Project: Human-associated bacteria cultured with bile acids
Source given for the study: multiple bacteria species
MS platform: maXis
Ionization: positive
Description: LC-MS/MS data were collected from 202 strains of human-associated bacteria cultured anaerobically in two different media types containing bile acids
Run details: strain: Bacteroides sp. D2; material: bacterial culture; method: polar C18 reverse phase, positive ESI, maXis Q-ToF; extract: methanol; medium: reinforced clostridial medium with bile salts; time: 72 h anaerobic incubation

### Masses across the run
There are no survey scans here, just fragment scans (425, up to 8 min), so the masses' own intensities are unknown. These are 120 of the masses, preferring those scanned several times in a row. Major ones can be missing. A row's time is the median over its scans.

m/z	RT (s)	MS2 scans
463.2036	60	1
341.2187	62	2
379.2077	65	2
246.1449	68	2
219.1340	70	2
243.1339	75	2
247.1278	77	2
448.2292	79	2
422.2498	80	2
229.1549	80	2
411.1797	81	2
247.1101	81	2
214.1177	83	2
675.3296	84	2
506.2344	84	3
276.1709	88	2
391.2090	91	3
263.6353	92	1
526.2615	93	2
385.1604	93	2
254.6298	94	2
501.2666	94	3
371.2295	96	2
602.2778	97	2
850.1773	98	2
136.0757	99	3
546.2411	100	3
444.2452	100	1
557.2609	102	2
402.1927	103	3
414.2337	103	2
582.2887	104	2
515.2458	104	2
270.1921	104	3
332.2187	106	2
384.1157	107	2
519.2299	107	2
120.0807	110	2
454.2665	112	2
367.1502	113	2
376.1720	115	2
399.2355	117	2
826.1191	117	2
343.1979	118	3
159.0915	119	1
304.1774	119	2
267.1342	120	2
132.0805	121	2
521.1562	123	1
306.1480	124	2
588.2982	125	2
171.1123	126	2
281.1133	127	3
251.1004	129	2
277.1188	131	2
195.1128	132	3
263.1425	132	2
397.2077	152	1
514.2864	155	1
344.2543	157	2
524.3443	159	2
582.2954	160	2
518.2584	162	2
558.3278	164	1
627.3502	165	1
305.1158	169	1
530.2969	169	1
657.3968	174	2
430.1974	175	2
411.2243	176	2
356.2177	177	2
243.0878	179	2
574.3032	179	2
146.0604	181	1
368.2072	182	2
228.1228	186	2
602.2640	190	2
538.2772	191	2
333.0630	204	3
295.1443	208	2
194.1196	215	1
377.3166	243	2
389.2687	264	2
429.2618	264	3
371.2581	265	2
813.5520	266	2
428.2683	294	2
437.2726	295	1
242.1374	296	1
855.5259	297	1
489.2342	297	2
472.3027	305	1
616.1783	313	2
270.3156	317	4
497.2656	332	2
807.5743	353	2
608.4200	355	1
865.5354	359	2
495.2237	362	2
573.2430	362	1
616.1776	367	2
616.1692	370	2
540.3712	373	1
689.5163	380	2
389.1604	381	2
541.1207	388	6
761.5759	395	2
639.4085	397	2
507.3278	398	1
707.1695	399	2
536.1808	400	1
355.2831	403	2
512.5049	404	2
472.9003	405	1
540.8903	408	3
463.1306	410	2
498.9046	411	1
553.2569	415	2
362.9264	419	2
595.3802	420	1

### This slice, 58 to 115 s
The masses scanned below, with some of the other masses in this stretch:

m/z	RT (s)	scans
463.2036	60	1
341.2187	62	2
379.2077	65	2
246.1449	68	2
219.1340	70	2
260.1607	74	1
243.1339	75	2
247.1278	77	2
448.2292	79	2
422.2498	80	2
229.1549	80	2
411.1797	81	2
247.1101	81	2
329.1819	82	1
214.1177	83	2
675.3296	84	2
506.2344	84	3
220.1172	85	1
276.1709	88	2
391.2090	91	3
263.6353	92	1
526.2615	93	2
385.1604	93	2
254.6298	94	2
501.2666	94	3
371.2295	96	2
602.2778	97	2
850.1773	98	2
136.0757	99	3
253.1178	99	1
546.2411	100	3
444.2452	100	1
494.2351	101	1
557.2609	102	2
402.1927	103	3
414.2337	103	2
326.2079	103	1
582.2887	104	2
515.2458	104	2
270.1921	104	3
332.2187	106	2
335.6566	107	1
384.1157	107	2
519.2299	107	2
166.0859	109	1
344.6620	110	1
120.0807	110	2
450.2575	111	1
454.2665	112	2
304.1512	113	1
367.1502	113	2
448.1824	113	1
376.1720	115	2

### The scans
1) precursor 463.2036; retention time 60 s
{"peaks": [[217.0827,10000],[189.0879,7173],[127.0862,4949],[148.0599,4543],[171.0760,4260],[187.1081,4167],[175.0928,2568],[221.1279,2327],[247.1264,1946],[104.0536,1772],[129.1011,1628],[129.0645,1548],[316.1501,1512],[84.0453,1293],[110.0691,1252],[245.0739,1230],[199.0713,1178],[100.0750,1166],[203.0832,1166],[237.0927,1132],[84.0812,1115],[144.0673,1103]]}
Fragments: 217.0827 C8H13N2O5+, 189.0879 C7H13N2O4+. Ion C18H31N4O10+, likely [M+H]+ of C18H30N4O10; structure open. Estimated probability 0.90. Class: Polypeptides.
Candidates for C18H30N4O10 [M+H]+, with the chance of each:
  CC(C)C(NC(=O)C(CC(=O)O)NC(=O)C(N)C(C)O)C(=O)NC(CCC(=O)O)C(=O)O (in silico), p=0.10
  none of these, p=0.90

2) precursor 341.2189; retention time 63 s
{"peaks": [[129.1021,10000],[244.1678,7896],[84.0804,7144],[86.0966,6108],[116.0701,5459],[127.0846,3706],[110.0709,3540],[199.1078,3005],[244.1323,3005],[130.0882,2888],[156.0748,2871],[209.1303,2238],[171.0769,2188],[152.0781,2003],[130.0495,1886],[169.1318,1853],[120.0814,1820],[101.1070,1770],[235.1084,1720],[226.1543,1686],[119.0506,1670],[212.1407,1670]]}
Assigned ions: 129.1021 C6H13N2O+, 116.0701 C5H10NO2+, 86.0966 C5H12N+, 84.0804 C5H10N+. Tentative composition C16H29N4O4+. Estimated probability 0.57.

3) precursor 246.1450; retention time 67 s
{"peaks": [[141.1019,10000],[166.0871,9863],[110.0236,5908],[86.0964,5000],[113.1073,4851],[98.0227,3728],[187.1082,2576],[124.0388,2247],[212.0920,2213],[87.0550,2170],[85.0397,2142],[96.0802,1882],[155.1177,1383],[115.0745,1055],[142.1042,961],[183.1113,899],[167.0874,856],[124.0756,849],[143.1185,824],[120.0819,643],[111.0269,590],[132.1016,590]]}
Assigned product ions: 166.0871 C9H12NO2+, 141.1019 C7H13N2O+, 110.0236 C5H4NO2+, 86.0964 C5H12N+. [M+H]+ of C10H19N3O4; a weak lead is Asn-Leu, CC(C)CC(NC(=O)C(N)CC(N)=O)C(=O)O or something close to it. Estimated probability 0.63. Class: Carboxylic acids and derivatives.

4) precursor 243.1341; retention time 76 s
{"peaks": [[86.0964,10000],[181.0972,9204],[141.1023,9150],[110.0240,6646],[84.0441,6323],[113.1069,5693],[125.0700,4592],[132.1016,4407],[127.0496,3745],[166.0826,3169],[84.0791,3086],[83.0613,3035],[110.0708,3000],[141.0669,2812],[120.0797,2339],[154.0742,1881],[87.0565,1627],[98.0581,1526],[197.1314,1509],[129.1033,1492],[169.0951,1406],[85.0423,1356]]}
Tentative composition C11H19N2O4+. A better scan would help confirm this. Estimated probability 0.84.

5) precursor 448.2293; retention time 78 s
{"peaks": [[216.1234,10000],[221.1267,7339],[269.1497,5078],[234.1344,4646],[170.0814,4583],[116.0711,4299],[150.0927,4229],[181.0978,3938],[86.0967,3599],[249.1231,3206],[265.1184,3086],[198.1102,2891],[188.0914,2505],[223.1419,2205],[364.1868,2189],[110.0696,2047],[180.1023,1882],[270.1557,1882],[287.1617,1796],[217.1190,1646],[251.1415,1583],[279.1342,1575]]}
Assigned ions: 269.1497 C13H21N2O4+, 234.1344 C10H20NO5+, 216.1234 C10H18NO4+, 170.0814 C8H12NO3+. Ion C19H34N3O9+, likely [M+H]+ of C19H33N3O9; structure open. Estimated probability 0.84.
Candidates for C19H33N3O9 [M+H]+, with the chance of each:
  CC(NC(=O)C(NCC(=O)C(O)C(O)C(O)CO)C(C)C)C(=O)N1CCCC1C(=O)O (in silico), p=0.18
  none of these, p=0.82

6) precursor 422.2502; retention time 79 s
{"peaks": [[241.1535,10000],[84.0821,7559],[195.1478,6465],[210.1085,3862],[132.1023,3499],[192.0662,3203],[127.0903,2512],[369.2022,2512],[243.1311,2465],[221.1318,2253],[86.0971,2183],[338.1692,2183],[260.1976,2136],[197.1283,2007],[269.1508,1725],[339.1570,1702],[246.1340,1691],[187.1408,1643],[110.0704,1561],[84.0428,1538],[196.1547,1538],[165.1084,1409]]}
Precursor loses C6H10O5 to 260.1976. Ion C18H36N3O8+, likely [M+H]+ of C18H35N3O8; structure open. A better scan would help confirm this. Estimated probability 0.75.

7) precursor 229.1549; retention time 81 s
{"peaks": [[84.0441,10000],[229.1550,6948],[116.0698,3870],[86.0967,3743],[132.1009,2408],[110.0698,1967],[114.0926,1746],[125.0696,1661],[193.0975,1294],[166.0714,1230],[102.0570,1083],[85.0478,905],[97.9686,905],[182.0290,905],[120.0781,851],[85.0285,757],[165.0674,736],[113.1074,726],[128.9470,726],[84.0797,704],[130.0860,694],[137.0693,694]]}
Assigned ions: 116.0698 C5H10NO2+, 84.0441 C4H6NO+. Tentative composition C11H21N2O3+. Estimated probability 0.57.

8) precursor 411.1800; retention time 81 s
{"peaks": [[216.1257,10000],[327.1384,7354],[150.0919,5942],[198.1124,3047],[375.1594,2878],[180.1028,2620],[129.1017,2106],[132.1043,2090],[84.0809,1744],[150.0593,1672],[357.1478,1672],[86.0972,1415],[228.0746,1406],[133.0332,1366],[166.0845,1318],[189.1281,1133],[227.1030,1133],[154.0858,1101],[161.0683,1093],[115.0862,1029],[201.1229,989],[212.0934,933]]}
Precursor loses 2 H2O to 375.1594, 3 H2O to 357.1478. Peaks explained: 375.1594 C16H27N2O6S+, 327.1384 C15H23N2O4S+, 198.1124 C10H16NO3+, 180.1028 C10H14NO2+, 150.0919 C9H12NO+, 129.1017 C6H13N2O+. Ion C16H31N2O8S+, likely [M+H]+ of C16H30N2O8S; structure open. Estimated probability 0.85.
Candidates for C16H30N2O8S [M+H]+, with the chance of each:
  CSCCC(NC(=O)C(NCC(=O)C(O)C(O)C(O)CO)C(C)C)C(=O)O (in silico), p=0.09
  CSCCC(NC(=O)C(NCC1(O)OCC(O)C(O)C1O)C(C)C)C(=O)O (in silico), p=0.04
  none of these, p=0.87

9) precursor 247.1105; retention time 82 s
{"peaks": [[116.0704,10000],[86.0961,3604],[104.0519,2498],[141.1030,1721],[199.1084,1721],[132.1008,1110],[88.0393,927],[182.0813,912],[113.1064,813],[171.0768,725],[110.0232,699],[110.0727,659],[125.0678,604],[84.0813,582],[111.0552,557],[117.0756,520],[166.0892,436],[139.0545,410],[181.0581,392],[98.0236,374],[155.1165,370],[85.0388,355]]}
Tentative composition C10H19N2O3S+. A better scan would help confirm this. Estimated probability 0.69.
Candidates for C10H18N2O3S [M+H]+, with the chance of each:
  Methionylproline, CSCCC(N)C(=O)N1CCCC1C(=O)O, p=0.25
  none of these, p=0.75

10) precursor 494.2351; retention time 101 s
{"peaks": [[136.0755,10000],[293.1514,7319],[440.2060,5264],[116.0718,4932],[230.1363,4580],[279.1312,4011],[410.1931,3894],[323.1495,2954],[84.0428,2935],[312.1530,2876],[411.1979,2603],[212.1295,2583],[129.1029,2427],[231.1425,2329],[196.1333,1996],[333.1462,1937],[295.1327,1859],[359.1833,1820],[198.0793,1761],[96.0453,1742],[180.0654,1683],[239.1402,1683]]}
Ion C20H36N3O11+, likely [M+H]+ of C20H35N3O11; structure open. A better scan would help confirm this. Estimated probability 0.70.

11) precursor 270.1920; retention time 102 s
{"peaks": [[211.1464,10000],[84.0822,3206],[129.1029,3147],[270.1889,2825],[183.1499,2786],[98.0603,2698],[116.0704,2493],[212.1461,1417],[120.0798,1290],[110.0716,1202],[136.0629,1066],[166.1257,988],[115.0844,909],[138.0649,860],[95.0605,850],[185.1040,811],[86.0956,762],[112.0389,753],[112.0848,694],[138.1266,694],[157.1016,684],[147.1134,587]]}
Tentative composition C12H24N5O2+. A better scan would help confirm this. Estimated probability 0.71.
Candidates for C12H23N5O2 [M+H]+, with the chance of each:
  cyclo(L-Leu-Arg), CC(C)CC1NC(=O)C(CCCNC(=N)N)NC1=O, p=0.25
  CCC(C)C1NC(=O)C(CCCNC(=N)N)NC1=O (in silico), p=0.04
  none of these, p=0.71

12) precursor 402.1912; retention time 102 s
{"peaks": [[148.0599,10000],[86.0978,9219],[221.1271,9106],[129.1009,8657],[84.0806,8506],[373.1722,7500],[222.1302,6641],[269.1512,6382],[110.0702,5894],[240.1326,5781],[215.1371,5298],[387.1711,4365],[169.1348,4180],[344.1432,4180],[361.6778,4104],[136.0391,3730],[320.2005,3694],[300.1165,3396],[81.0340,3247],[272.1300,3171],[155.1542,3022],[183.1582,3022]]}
Small ions: 155.1542 C9H19N2+, 84.0806 C5H10N+, 81.0340 C5H5O+. Commonly read as 84.0806 (lysine or pipecolate immonium), though other structures fit.

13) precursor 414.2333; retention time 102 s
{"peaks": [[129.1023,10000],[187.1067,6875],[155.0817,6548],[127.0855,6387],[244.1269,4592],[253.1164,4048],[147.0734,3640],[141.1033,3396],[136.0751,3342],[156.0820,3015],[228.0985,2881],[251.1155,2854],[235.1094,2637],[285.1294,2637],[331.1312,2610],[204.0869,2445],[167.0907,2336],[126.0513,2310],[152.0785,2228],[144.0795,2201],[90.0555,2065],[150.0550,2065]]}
Tentative composition C18H32N5O6+. A better scan would help confirm this. Estimated probability 0.78.

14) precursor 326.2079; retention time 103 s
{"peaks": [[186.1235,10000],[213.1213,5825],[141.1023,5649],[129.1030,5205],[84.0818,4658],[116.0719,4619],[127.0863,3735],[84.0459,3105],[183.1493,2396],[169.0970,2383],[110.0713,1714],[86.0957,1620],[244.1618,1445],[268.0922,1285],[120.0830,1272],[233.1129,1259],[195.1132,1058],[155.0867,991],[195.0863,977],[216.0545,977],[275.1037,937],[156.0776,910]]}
Ion C16H28N3O4+, likely [M+H]+ of C16H27N3O4; structure open. A better scan would help confirm this. Estimated probability 0.92.
Candidates for C16H27N3O4 [M+H]+, with the chance of each:
  Ile-Pro-Pro, CCC(C)C(N)C(=O)N1CCCC1C(=O)N1CCCC1C(=O)O, p=0.27
  Leu-Pro-Pro, CC(C)CC(N)C(=O)N1CCCC1C(=O)N1CCCC1C(=O)O, p=0.25
  none of these, p=0.48

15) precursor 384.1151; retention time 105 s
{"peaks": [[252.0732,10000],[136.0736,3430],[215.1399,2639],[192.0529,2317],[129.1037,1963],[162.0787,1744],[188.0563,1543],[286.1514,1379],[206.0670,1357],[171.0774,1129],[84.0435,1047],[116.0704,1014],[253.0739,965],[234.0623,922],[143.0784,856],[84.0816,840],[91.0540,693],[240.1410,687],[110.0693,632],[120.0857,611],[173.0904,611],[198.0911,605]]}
Precursor loses C5H8O4 to 252.0732. Fragments: 252.0732 C9H10N5O4+, 234.0623 C9H8N5O3+, 116.0704 C5H10NO2+, 84.0435 C4H6NO+. Likely S-N6-succinyladenosine, O=C(O)CC(Nc1ncnc2c1ncn2C1OC(CO)C(O)C1O)C(=O)O or a close isomer (C14H17N5O8, [M+H]+). Estimated probability 0.74.
Candidates for C14H17N5O8 [M+H]+, with the chance of each:
  S-N6-succinyladenosine, O=C(O)CC(Nc1ncnc2c1ncn2C1OC(CO)C(O)C1O)C(=O)O, p=0.45
  none of these, p=0.55

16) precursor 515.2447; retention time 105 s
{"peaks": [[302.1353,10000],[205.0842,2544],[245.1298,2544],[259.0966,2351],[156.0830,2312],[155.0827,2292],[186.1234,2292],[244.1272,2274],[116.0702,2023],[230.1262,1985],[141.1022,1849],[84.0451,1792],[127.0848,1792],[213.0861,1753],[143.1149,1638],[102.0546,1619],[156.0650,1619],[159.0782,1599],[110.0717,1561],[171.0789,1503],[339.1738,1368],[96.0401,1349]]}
Tentative composition C21H35N6O9+. A better scan would help confirm this. Estimated probability 0.73.
Candidates for C21H34N6O9 [M+H]+, with the chance of each:
  CC(C)C(NC(=O)C(N)CC(N)=O)C(=O)N1CCCC1C(=O)NCC(=O)NC(CCC(=O)O)C(=O)O (in silico), p=0.13
  none of these, p=0.87

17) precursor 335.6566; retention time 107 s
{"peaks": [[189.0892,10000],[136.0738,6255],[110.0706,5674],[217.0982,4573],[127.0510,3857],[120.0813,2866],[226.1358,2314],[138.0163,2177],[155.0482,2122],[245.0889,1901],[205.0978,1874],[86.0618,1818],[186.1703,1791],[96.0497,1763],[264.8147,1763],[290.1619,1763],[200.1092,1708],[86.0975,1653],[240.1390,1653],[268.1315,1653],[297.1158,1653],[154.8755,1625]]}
Small ions: 120.0813 C8H10N+, 110.0706 C5H8N3+. Commonly read as 120.0813 (phenylalanine immonium), 110.0706 (histidine immonium), though other structures fit.

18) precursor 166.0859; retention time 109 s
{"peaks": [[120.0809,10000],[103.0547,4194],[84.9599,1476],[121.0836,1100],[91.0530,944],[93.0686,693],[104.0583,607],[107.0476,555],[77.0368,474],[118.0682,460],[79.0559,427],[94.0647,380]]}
Precursor loses CH2O2 to 120.0809. Likely Phenylalanine, NC(Cc1ccccc1)C(=O)O (C9H11NO2, [M+H]+). Estimated probability 0.83. Class: Carboxylic acids and derivatives. A better scan would help confirm this.
Candidates for C9H11NO2 [M+H]+, with the chance of each:
  Phenylalanine, NC(Cc1ccccc1)C(=O)O, p=0.83
  none of these, p=0.17

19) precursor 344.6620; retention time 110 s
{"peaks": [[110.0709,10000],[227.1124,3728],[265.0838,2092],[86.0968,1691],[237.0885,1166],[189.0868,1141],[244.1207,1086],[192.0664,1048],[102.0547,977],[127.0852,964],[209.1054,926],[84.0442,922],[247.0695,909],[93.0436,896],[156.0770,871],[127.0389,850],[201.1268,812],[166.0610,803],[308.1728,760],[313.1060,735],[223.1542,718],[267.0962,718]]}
Small ions: 110.0709 C5H8N3+, 102.0547 C4H8NO2+, 86.0968 C5H12N+, 84.0442 C4H6NO+. Commonly read as 110.0709 (histidine immonium), 86.0968 (leucine or isoleucine immonium), though other structures fit.

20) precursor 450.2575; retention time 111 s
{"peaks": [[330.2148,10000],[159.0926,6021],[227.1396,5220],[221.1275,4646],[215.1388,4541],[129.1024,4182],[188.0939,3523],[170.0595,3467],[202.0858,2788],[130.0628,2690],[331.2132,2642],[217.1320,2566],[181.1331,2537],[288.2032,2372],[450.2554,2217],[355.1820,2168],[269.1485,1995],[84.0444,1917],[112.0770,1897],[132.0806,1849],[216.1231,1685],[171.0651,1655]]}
Precursor loses C6H10O5 to 288.2032. Small ions: 132.0806 C9H10N+, 129.1024 C6H13N2O+, 84.0444 C4H6NO+. Commonly read as 84.0444 (glutamate or glutamine fragment), though other structures fit.

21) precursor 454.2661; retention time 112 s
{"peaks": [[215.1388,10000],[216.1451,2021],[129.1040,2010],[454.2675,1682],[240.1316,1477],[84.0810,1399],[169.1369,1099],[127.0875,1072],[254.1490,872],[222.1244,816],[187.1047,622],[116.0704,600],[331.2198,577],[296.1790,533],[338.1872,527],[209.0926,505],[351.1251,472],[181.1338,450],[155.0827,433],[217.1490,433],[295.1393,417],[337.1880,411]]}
Peaks explained: 254.1490 C12H20N3O3+, 222.1244 C11H16N3O2+, 215.1388 C10H19N2O3+, 127.0875 C6H11N2O+, 116.0704 C5H10NO2+, 84.0810 C5H10N+. Ion C21H36N5O6+, likely [M+H]+ of C21H35N5O6; structure open. Estimated probability 0.90. Class: Polypeptides.
Candidates for C21H35N5O6 [M+H]+, with the chance of each:
  CC(C)C(NC(=O)C1CCCN1C(=O)C(CCCCN)NC(=O)C1CCC(=O)N1)C(=O)O (in silico), p=0.22
  none of these, p=0.78

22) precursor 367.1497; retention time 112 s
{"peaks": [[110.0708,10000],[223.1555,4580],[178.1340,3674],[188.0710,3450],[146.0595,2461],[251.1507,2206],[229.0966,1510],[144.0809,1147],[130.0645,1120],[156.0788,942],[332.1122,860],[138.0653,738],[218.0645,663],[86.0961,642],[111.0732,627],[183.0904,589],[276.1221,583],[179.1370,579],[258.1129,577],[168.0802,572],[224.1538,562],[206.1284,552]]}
Assigned ions: 229.0966 C13H13N2O2+, 188.0710 C11H10NO2+, 146.0595 C9H8NO+, 144.0809 C10H10N+. The ion is C17H23N2O7+. Estimated probability 0.98.

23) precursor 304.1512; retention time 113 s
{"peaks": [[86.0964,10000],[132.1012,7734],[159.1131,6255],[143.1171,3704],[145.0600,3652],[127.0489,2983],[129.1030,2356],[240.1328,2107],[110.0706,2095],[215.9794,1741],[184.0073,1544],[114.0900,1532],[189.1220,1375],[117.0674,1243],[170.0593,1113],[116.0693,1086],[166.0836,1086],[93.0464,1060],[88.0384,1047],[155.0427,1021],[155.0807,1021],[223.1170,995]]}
The ion is C12H22N3O6+. A better scan would help confirm this. Estimated probability 0.92.
Candidates for C12H21N3O6 [M+H]+, with the chance of each:
  Asp-Gly-Leu, CC(C)CC(NC(=O)CNC(=O)C(N)CC(=O)O)C(=O)O, p=0.13
  Asp-Gly-Ile, CCC(C)C(NC(=O)CNC(=O)C(N)CC(=O)O)C(=O)O, p=0.08
  Gly-Asp-Leu, CC(C)CC(NC(=O)C(CC(=O)O)NC(=O)CN)C(=O)O, p=0.08
  Leu-Gly-Asp, CC(C)CC(N)C(=O)NCC(=O)NC(CC(=O)O)C(=O)O, p=0.04
  none of these, p=0.67

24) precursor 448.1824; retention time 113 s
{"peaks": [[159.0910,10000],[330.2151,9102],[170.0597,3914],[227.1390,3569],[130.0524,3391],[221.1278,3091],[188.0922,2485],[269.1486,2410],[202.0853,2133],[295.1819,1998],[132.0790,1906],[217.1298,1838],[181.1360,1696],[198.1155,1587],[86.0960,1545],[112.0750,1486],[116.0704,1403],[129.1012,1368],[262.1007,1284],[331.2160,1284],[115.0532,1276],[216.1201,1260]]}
Ion C20H26N5O7+, likely [M+H]+ of C20H25N5O7; structure open. A better scan would help confirm this. Estimated probability 0.72.
Candidates for C20H25N5O7 [M+H]+, with the chance of each:
  NC(=O)CCC(NC(=O)C(CC(=O)O)NC(=O)C(N)Cc1c[nH]c2ccccc12)C(=O)O, p=0.16
  NC(=O)CC(NC(=O)C(CCC(=O)O)NC(=O)C(N)Cc1c[nH]c2ccccc12)C(=O)O, p=0.08
  NC(=O)CC(NC(=O)C(Cc1c[nH]c2ccccc12)NC(=O)C(N)CCC(=O)O)C(=O)O, p=0.03
  none of these, p=0.73

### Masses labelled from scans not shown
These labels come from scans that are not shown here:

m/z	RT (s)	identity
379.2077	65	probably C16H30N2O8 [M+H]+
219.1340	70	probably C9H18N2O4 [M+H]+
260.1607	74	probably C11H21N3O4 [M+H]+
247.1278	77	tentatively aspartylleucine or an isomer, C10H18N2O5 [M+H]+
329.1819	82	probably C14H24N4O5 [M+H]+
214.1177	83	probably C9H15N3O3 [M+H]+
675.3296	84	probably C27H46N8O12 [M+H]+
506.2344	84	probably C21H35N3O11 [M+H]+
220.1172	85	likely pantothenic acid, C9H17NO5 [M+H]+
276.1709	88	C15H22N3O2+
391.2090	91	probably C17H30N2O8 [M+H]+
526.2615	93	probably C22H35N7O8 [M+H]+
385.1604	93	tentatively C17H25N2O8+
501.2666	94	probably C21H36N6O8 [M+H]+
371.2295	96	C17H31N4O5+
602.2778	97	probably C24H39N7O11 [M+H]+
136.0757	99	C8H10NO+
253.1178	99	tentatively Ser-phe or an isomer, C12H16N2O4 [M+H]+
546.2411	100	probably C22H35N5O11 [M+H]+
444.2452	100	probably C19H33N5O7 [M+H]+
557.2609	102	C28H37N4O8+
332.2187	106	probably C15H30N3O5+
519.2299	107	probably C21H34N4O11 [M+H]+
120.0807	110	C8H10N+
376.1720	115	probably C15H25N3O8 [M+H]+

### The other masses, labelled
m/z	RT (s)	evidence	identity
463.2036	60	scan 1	probably C18H30N4O10 [M+H]+
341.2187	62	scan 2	tentatively C16H29N4O4+
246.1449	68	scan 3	tentatively Asn-Leu or an isomer, C10H19N3O4 [M+H]+
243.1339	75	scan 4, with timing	probably [M+H-NH3]+ of the molecule that gives 260.1607 (C11H21N3O4)
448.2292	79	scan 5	probably C19H33N3O9 [M+H]+
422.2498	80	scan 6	probably C18H35N3O8 [M+H]+
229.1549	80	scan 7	tentatively C11H21N2O3+
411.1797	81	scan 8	probably C16H30N2O8S [M+H]+
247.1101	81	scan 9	tentatively C10H19N2O3S+
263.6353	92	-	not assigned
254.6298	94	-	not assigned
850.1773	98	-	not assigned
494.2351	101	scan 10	probably C20H35N3O11 [M+H]+
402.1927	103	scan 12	not assigned
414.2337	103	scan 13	tentatively C18H32N5O6+
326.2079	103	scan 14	probably C16H27N3O4 [M+H]+
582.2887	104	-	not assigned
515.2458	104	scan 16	tentatively C21H35N6O9+
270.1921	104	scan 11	tentatively C12H24N5O2+
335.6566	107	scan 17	not assigned
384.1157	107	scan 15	likely S-N6-succinyladenosine or an isomer, C14H17N5O8 [M+H]+
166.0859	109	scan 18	likely Phenylalanine, C9H11NO2 [M+H]+
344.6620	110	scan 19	not assigned
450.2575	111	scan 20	not assigned
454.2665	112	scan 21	probably C21H35N5O6 [M+H]+
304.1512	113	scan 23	probably C12H22N3O6+
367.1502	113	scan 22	C17H23N2O7+
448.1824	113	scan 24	probably C20H25N5O7 [M+H]+

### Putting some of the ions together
- At 74 s, 2 masses probably come from one molecule, C11H21N3O4: 260.1607 [M+H]+ and 243.1339 [M+H-NH3]+.